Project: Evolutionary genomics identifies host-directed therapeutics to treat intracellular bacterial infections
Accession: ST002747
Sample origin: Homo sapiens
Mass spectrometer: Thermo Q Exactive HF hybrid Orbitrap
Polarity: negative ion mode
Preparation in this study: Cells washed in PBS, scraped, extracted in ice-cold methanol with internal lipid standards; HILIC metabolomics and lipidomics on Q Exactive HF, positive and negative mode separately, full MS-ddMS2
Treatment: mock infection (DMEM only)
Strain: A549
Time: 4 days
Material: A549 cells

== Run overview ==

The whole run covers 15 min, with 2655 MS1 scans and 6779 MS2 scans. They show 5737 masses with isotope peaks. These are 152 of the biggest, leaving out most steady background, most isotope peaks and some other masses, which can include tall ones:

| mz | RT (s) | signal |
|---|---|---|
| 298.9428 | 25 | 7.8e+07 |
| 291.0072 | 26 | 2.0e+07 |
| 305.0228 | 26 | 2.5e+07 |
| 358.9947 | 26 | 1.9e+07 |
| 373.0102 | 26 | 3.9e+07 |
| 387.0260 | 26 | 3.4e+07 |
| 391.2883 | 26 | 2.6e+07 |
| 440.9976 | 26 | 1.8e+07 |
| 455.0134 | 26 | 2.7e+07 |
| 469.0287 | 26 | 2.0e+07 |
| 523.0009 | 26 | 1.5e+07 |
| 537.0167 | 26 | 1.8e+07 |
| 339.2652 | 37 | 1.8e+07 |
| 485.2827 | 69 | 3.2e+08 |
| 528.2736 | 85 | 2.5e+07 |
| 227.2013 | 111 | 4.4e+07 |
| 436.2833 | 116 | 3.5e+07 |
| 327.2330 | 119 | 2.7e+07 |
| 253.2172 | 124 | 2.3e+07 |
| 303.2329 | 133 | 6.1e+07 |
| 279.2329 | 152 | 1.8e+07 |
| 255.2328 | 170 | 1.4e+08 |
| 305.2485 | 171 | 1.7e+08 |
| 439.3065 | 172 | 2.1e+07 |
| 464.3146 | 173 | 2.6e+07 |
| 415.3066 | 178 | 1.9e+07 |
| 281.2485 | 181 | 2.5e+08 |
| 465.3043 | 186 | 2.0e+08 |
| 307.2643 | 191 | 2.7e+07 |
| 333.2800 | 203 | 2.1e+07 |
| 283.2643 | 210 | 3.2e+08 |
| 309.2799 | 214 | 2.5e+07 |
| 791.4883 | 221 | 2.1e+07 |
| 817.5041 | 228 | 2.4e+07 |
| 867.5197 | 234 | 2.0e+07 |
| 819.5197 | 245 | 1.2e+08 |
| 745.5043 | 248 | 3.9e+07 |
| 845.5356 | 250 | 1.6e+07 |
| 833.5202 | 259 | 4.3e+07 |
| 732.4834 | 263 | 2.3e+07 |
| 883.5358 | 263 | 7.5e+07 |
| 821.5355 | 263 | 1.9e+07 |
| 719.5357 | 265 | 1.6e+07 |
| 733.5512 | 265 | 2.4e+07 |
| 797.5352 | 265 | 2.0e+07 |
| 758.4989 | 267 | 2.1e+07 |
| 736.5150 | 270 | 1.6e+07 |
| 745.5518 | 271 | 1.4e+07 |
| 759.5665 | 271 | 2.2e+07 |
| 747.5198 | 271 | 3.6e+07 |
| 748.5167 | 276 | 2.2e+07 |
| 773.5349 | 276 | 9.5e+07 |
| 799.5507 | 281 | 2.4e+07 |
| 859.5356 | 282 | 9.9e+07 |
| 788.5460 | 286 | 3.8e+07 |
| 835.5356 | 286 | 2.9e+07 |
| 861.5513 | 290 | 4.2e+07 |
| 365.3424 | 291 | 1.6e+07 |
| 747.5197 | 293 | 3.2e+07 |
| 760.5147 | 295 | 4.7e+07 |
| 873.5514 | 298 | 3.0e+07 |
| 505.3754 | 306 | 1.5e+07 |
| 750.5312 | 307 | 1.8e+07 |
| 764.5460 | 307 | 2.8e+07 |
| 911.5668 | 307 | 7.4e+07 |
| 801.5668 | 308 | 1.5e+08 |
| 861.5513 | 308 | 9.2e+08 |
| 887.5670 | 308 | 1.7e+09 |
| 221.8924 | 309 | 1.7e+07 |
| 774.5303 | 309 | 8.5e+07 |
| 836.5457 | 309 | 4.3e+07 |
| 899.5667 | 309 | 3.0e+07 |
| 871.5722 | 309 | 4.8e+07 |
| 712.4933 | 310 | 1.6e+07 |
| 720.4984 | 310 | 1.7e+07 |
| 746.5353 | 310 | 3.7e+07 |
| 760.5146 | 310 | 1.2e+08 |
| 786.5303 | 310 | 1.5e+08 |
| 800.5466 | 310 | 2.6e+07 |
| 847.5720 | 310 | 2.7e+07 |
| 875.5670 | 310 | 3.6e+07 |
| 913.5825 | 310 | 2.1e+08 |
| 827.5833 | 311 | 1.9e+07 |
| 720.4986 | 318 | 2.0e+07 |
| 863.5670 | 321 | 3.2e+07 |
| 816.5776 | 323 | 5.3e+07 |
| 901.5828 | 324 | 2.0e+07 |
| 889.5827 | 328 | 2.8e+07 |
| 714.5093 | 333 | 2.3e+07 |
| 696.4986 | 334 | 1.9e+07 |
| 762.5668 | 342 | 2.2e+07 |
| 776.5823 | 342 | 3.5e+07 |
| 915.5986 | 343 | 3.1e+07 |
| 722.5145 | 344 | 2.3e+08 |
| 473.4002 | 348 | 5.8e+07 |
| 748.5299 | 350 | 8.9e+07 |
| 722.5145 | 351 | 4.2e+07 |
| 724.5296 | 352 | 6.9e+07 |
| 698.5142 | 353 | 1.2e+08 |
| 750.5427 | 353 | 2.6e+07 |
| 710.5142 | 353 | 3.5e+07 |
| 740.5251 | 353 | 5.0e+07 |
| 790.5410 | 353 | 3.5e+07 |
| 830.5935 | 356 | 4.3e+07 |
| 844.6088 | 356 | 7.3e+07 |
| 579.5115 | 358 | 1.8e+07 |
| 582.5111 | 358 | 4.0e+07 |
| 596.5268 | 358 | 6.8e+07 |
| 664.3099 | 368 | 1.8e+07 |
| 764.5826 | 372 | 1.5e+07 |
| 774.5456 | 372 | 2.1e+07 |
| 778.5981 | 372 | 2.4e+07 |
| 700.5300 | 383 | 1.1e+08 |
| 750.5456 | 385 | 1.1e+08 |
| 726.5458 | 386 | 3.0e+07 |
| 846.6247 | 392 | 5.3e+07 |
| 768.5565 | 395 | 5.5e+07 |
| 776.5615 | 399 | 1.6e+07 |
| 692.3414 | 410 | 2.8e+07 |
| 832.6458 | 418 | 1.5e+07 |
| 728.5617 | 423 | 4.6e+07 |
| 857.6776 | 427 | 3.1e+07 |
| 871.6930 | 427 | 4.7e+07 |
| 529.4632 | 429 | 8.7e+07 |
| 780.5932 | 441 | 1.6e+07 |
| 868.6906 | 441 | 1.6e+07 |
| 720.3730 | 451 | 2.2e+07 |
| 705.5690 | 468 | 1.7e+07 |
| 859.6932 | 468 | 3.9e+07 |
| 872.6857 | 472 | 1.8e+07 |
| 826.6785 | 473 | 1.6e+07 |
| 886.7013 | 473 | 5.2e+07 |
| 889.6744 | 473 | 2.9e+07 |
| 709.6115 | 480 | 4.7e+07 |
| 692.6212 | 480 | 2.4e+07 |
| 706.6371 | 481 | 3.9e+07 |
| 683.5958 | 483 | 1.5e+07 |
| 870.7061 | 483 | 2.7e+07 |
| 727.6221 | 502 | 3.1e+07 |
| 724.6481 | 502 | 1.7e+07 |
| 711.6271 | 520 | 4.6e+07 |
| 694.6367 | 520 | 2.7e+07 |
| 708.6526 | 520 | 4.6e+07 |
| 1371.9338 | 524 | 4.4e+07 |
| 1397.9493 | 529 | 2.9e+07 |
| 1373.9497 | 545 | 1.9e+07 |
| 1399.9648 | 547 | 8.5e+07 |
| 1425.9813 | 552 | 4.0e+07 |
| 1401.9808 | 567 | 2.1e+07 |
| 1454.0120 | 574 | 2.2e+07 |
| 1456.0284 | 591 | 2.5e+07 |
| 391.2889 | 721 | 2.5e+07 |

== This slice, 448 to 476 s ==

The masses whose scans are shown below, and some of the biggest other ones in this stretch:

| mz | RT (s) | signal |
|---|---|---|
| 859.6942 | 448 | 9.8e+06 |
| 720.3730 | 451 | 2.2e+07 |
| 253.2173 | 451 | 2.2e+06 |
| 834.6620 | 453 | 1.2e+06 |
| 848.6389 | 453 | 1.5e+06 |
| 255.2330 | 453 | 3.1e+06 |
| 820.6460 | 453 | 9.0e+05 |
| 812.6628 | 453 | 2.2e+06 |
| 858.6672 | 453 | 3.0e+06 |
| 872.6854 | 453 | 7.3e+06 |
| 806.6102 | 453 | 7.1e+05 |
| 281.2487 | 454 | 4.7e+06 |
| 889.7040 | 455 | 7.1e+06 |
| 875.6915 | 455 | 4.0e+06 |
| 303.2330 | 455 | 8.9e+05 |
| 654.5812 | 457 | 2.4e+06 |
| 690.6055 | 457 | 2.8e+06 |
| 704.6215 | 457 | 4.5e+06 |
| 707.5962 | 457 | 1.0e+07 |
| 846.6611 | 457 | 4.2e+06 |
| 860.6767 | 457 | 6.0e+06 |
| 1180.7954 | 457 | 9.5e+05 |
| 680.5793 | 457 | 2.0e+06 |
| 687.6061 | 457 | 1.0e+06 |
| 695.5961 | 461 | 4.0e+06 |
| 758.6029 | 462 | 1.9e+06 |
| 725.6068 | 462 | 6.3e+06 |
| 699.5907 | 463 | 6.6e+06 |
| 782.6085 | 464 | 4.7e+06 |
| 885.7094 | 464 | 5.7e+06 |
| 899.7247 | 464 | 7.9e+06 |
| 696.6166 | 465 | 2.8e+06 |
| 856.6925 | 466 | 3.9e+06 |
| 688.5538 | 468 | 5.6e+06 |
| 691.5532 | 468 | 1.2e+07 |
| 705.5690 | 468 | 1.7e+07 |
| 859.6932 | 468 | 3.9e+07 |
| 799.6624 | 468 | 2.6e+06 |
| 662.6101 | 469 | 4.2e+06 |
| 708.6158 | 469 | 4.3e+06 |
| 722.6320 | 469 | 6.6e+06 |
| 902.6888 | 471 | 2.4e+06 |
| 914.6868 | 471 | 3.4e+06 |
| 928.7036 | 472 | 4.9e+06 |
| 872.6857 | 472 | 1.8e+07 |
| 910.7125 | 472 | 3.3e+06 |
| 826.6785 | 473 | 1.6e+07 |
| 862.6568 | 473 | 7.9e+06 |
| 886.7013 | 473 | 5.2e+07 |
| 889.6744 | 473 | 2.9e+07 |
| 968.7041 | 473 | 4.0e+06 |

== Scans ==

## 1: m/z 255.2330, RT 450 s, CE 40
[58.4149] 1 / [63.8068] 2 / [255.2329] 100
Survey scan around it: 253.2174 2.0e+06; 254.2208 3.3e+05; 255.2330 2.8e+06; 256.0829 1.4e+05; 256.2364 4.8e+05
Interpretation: Tentative composition C16H31O2-. This scan alone may not settle the call.

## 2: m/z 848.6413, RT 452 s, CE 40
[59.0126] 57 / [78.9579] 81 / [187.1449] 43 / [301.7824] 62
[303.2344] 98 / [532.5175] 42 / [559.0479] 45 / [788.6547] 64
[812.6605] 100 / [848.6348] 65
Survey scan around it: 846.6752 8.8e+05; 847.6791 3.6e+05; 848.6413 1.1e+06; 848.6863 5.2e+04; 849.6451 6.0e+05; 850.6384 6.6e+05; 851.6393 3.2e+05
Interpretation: Tentative composition C47H91ClNO9-. This ion alone may not settle the call.

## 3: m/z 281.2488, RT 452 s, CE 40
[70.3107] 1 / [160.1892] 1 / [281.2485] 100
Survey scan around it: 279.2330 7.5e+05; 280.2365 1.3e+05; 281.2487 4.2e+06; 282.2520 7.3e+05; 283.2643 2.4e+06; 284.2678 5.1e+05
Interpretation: Tentative composition C18H33O2-. This scan alone may not settle the call.

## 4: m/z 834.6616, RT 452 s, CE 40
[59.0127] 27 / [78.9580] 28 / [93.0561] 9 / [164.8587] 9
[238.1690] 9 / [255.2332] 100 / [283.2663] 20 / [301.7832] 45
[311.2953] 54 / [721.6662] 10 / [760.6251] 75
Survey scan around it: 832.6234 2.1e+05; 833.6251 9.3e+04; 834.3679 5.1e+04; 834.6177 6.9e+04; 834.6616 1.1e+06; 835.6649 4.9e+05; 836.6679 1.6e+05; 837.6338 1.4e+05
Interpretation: Lipid PC O-36:0 (C44H90NO7P, [M+CH3COO]-); chains and positions are not fixed.
Fragment ions:
  311.2953 = C20H39O2-
  255.2332 = C16H31O2-
  93.0561 = C3H9O3-
  78.9580 = O3P-

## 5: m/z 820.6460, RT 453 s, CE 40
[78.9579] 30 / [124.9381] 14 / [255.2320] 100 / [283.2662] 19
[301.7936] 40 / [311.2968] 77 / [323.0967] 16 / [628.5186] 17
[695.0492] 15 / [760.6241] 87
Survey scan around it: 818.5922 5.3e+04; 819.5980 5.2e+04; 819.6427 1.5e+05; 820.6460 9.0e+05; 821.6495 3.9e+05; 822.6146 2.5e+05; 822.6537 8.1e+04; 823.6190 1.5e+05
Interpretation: Tentative composition C45H91NO9P-. This scan alone may not settle the call.

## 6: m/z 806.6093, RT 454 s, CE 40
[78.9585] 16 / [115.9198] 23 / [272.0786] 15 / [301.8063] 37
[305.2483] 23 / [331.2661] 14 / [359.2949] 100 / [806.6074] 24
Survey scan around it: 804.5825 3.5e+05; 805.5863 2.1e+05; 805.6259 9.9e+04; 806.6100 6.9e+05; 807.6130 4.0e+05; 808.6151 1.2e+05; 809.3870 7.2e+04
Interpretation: Ion C47H85NO7P-, likely [M-H]- of C47H86NO7P; structure open. This scan alone may not settle the call.
Fragment ions:
  806.6074 = precursor
  359.2949 = C24H39O2-
  305.2483 = C20H33O2-
  78.9585 = O3P-

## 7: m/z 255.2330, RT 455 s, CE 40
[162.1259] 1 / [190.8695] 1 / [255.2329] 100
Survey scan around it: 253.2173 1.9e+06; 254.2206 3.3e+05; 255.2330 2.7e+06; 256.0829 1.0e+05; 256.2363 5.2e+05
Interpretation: Tentative composition C16H31O2-. This scan alone may not settle the call.

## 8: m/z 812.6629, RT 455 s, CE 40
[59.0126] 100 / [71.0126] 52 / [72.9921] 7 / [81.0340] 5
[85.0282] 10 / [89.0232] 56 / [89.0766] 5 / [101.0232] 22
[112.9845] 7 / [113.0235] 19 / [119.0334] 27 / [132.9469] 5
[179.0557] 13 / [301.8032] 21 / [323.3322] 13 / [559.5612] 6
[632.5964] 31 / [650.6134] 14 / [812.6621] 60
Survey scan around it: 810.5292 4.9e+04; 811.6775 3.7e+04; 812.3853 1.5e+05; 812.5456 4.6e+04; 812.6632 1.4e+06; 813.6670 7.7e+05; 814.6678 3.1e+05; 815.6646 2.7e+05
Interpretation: Appears at about the same time as scan 2, and the two masses fit one molecule, C47H91NO9, as [M+Cl]- there and [M-H]- here. So this ion is probably C47H90NO9-.

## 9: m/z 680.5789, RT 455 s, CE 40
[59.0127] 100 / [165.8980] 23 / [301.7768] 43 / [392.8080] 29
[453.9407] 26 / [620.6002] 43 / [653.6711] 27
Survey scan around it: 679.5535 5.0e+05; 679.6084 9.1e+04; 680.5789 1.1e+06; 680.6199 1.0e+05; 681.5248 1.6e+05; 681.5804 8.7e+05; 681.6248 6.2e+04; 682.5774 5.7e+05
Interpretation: Reads as inorganic or metal-containing ion.

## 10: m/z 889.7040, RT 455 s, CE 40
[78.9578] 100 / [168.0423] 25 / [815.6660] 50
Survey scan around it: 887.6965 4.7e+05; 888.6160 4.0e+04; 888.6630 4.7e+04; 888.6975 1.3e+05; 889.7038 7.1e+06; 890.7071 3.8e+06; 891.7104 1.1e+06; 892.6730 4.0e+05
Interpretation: Composition C49H98N2O9P-; not identified further.

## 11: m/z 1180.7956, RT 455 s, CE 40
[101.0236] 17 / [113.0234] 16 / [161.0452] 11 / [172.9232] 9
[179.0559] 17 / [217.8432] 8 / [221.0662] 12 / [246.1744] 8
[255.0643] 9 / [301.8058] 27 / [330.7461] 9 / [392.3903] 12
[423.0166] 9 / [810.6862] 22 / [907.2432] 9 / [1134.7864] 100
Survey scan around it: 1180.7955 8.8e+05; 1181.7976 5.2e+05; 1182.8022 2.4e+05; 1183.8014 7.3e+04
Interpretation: Composition C61H114NO20-; not identified further.
Fragment ions:
  1134.7864 = C60H112NO18- (CH2O2 lost)
  392.3903 = C26H50NO-
  221.0662 = C8H13O7-
  179.0559 = C6H11O6-
  161.0452 = C6H9O5-
  113.0234 = C5H5O3-
  101.0236 = C4H5O3-

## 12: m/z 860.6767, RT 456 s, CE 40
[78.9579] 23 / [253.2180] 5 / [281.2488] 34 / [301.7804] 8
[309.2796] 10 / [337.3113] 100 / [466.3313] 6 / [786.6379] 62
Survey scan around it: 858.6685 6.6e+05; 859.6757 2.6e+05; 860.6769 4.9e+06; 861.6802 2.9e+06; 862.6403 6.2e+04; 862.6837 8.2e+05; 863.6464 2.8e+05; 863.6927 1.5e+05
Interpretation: Ion C48H95NO9P-, likely [M+CH3COO]- of C46H92NO7P; structure open.
Fragment ions:
  786.6379 = C45H89NO7P- (C3H6O2 lost)
  466.3313 = C30H44NO3-
  337.3113 = C22H41O2-
  309.2796 = C20H37O2-
  281.2488 = C18H33O2-
  253.2180 = C16H29O2-

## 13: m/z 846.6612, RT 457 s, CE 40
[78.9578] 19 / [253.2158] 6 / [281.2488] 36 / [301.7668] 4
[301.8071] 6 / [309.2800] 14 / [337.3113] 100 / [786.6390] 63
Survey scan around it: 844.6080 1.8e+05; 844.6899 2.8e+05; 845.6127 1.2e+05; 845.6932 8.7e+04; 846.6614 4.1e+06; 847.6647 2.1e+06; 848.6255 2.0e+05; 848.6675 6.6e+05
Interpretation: Elutes with scan 12, and together they fit one molecule, C46H92NO7P, as [M+CH3COO]- there and [M+HCOO]- here. A weak lead: PC O-38:1, C46H92NO7P, [M+HCOO]-.
Fragment ions:
  786.6390 = C45H89NO7P- (C2H4O2 lost)
  337.3113 = C22H41O2-
  309.2800 = C20H37O2-
  281.2488 = C18H33O2-

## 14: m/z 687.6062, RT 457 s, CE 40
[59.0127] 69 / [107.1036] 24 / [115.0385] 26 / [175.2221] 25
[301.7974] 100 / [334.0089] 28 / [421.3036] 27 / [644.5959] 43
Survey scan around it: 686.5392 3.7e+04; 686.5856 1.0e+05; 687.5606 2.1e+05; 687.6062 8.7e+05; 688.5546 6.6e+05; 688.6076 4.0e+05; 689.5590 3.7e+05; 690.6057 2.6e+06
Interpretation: Reads as inorganic or metal-containing ion. This scan alone may not settle the call.

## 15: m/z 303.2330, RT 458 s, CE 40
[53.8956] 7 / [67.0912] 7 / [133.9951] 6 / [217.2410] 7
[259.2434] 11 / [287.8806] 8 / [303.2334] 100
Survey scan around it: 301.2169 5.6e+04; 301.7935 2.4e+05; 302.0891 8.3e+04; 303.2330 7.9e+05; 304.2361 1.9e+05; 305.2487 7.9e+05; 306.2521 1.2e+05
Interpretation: Composition C20H31O2-; not identified further. This scan alone may not settle the call.

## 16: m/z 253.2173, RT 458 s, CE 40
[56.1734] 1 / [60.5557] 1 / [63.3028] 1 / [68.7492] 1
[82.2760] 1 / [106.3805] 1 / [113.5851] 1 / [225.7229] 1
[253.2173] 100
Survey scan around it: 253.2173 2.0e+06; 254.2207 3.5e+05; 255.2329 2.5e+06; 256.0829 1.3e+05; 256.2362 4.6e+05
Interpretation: Tentative composition C16H29O2-. This scan alone may not settle the call.

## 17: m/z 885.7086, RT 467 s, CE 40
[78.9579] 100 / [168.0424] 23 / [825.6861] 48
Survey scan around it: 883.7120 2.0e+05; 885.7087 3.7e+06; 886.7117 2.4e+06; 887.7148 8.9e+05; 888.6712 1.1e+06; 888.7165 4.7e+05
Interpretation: Level 3: SM 44:2;O2 | C49H97N2O6P | [M+HCOO]-. Sum composition; the individual chains are not resolved.
Fragment ions:
  825.6861 = C48H94N2O6P- (C2H4O2 lost)
  168.0424 = C4H11NO4P-

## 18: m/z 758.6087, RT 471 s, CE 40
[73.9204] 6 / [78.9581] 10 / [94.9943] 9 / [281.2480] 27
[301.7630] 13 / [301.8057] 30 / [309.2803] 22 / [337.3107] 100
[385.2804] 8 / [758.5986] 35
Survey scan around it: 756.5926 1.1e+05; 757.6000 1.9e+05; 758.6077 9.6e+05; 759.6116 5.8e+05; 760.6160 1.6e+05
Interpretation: Ion C43H85NO7P-, likely [M-H]- of C43H86NO7P; structure open.
Fragment ions:
  758.5986 = precursor
  337.3107 = C22H41O2-
  309.2803 = C20H37O2-
  281.2480 = C18H33O2-
  78.9581 = O3P-

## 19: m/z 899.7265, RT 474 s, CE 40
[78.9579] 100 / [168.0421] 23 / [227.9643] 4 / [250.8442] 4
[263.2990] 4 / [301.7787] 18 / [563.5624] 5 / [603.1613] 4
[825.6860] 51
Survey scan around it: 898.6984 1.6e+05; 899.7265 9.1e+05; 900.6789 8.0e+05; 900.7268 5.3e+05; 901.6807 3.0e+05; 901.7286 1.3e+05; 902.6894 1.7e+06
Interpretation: Comes out with scan 17, and together they fit one molecule, C49H97N2O6P, as [M+HCOO]- there and [M+CH3COO]- here. So this ion is probably C51H100N2O8P-.

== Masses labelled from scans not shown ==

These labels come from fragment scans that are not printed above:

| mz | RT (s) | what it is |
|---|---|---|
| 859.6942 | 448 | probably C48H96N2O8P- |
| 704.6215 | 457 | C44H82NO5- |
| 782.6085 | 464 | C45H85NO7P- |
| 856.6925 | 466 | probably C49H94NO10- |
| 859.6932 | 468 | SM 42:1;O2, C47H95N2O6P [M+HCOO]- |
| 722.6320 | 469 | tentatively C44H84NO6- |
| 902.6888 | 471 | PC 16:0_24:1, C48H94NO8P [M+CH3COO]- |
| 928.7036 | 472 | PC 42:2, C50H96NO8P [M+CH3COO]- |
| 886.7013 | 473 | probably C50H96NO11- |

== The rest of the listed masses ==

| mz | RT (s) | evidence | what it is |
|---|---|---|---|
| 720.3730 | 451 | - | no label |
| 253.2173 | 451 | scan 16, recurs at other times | tentatively C16H29O2- (perhaps background, or a peak's tail) |
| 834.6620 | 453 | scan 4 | PC O-36:0, C44H90NO7P [M+CH3COO]- |
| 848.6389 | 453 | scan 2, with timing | probably [M+Cl]- of the molecule that gives 812.6628 (C47H91NO9) |
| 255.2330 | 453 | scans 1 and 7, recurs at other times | tentatively C16H31O2- (perhaps background, or a peak's tail) |
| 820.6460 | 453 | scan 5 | tentatively C45H91NO9P- |
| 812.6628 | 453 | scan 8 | probably C47H90NO9-, which with 858.6672, 872.6854 and 848.6389 fits [M-H]- of C47H91NO9 |
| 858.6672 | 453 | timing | probably [M+HCOO]- of the molecule that gives 812.6628 (C47H91NO9) |
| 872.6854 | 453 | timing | probably [M+CH3COO]- of the molecule that gives 812.6628 (C47H91NO9) |
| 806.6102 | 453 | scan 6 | probably C47H86NO7P [M-H]- |
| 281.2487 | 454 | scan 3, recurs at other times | tentatively C18H33O2- (perhaps background, or a peak's tail) |
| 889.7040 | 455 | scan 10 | probably C49H98N2O9P- |
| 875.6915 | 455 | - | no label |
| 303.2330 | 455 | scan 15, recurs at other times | probably C20H31O2- (perhaps background, or a peak's tail) |
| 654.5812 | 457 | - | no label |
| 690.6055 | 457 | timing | probably [M+HCOO]- of the molecule that gives 704.6215 (C42H79NO3) |
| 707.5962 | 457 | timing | probably [M+NO3]- of the molecule that gives 704.6215 (C42H79NO3) |
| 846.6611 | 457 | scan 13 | tentatively PC O-38:1, C46H92NO7P [M+HCOO]- |
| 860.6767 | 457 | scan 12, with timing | probably [M+CH3COO]- of the molecule that gives 846.6611 (tentatively PC O-38:1) |
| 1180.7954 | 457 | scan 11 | C61H114NO20- |
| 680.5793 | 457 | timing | probably [M+Cl]- of the molecule that gives 704.6215 (C42H79NO3) |
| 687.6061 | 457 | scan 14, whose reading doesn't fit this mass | no label |
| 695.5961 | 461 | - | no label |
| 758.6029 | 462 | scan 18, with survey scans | probably an isotope peak of 756.5928, and not the ion that its scan alone suggests |
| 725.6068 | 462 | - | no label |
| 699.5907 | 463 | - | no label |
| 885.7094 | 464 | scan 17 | SM 44:2;O2, C49H97N2O6P [M+HCOO]- |
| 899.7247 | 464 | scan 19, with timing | probably [M+CH3COO]- of the molecule that gives 885.7094 (SM 44:2;O2) |
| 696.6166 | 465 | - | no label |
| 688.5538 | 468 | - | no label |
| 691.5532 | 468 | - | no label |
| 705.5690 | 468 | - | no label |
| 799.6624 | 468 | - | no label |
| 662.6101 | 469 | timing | probably [M-H]- of the molecule that gives 722.6320 (tentatively C42H81NO4) |
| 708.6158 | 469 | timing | probably [M+HCOO]- of the molecule that gives 722.6320 (tentatively C42H81NO4) |
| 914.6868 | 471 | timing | probably [M+HCOO]- of the molecule that gives 928.7036 (PC 42:2) |
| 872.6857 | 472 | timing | probably [M+HCOO]- of the molecule that gives 886.7013 (C48H93NO9) |
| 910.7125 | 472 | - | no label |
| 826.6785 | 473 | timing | probably [M-H]- of the molecule that gives 886.7013 (C48H93NO9) |
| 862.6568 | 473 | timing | probably [M+Cl]- of the molecule that gives 886.7013 (C48H93NO9) |
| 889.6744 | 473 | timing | probably [M+NO3]- of the molecule that gives 886.7013 (C48H93NO9) |
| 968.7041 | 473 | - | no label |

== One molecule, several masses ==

- At 453 s, 4 masses probably come from one molecule, C47H91NO9: 812.6628 [M-H]-, 858.6672 [M+HCOO]-, 872.6854 [M+CH3COO]- and 848.6389 [M+Cl]-.
- At 457 s, 2 masses probably come from one molecule, tentatively PC O-38:1 (C46H92NO7P): 846.6611 [M+HCOO]- and 860.6767 [M+CH3COO]-.
- At 457 s, 4 masses probably come from one molecule, C42H79NO3: 704.6215 [M+CH3COO]-, 690.6055 [M+HCOO]-, 680.5793 [M+Cl]- and 707.5962 [M+NO3]-.
- At 464 s, 2 masses probably come from one molecule, SM 44:2;O2 (C49H97N2O6P): 885.7094 [M+HCOO]- and 899.7247 [M+CH3COO]-.
- At 469 s, 3 masses probably come from one molecule, C42H81NO4: 722.6320 [M+CH3COO]-, 662.6101 [M-H]- and 708.6158 [M+HCOO]-.
- At 472 s, 2 masses probably come from one molecule, PC 42:2 (C50H96NO8P): 928.7036 [M+CH3COO]- and 914.6868 [M+HCOO]-.
- At 473 s, 5 masses probably come from one molecule, C48H93NO9: 886.7013 [M+CH3COO]-, 826.6785 [M-H]-, 872.6857 [M+HCOO]-, 862.6568 [M+Cl]- and 889.6744 [M+NO3]-.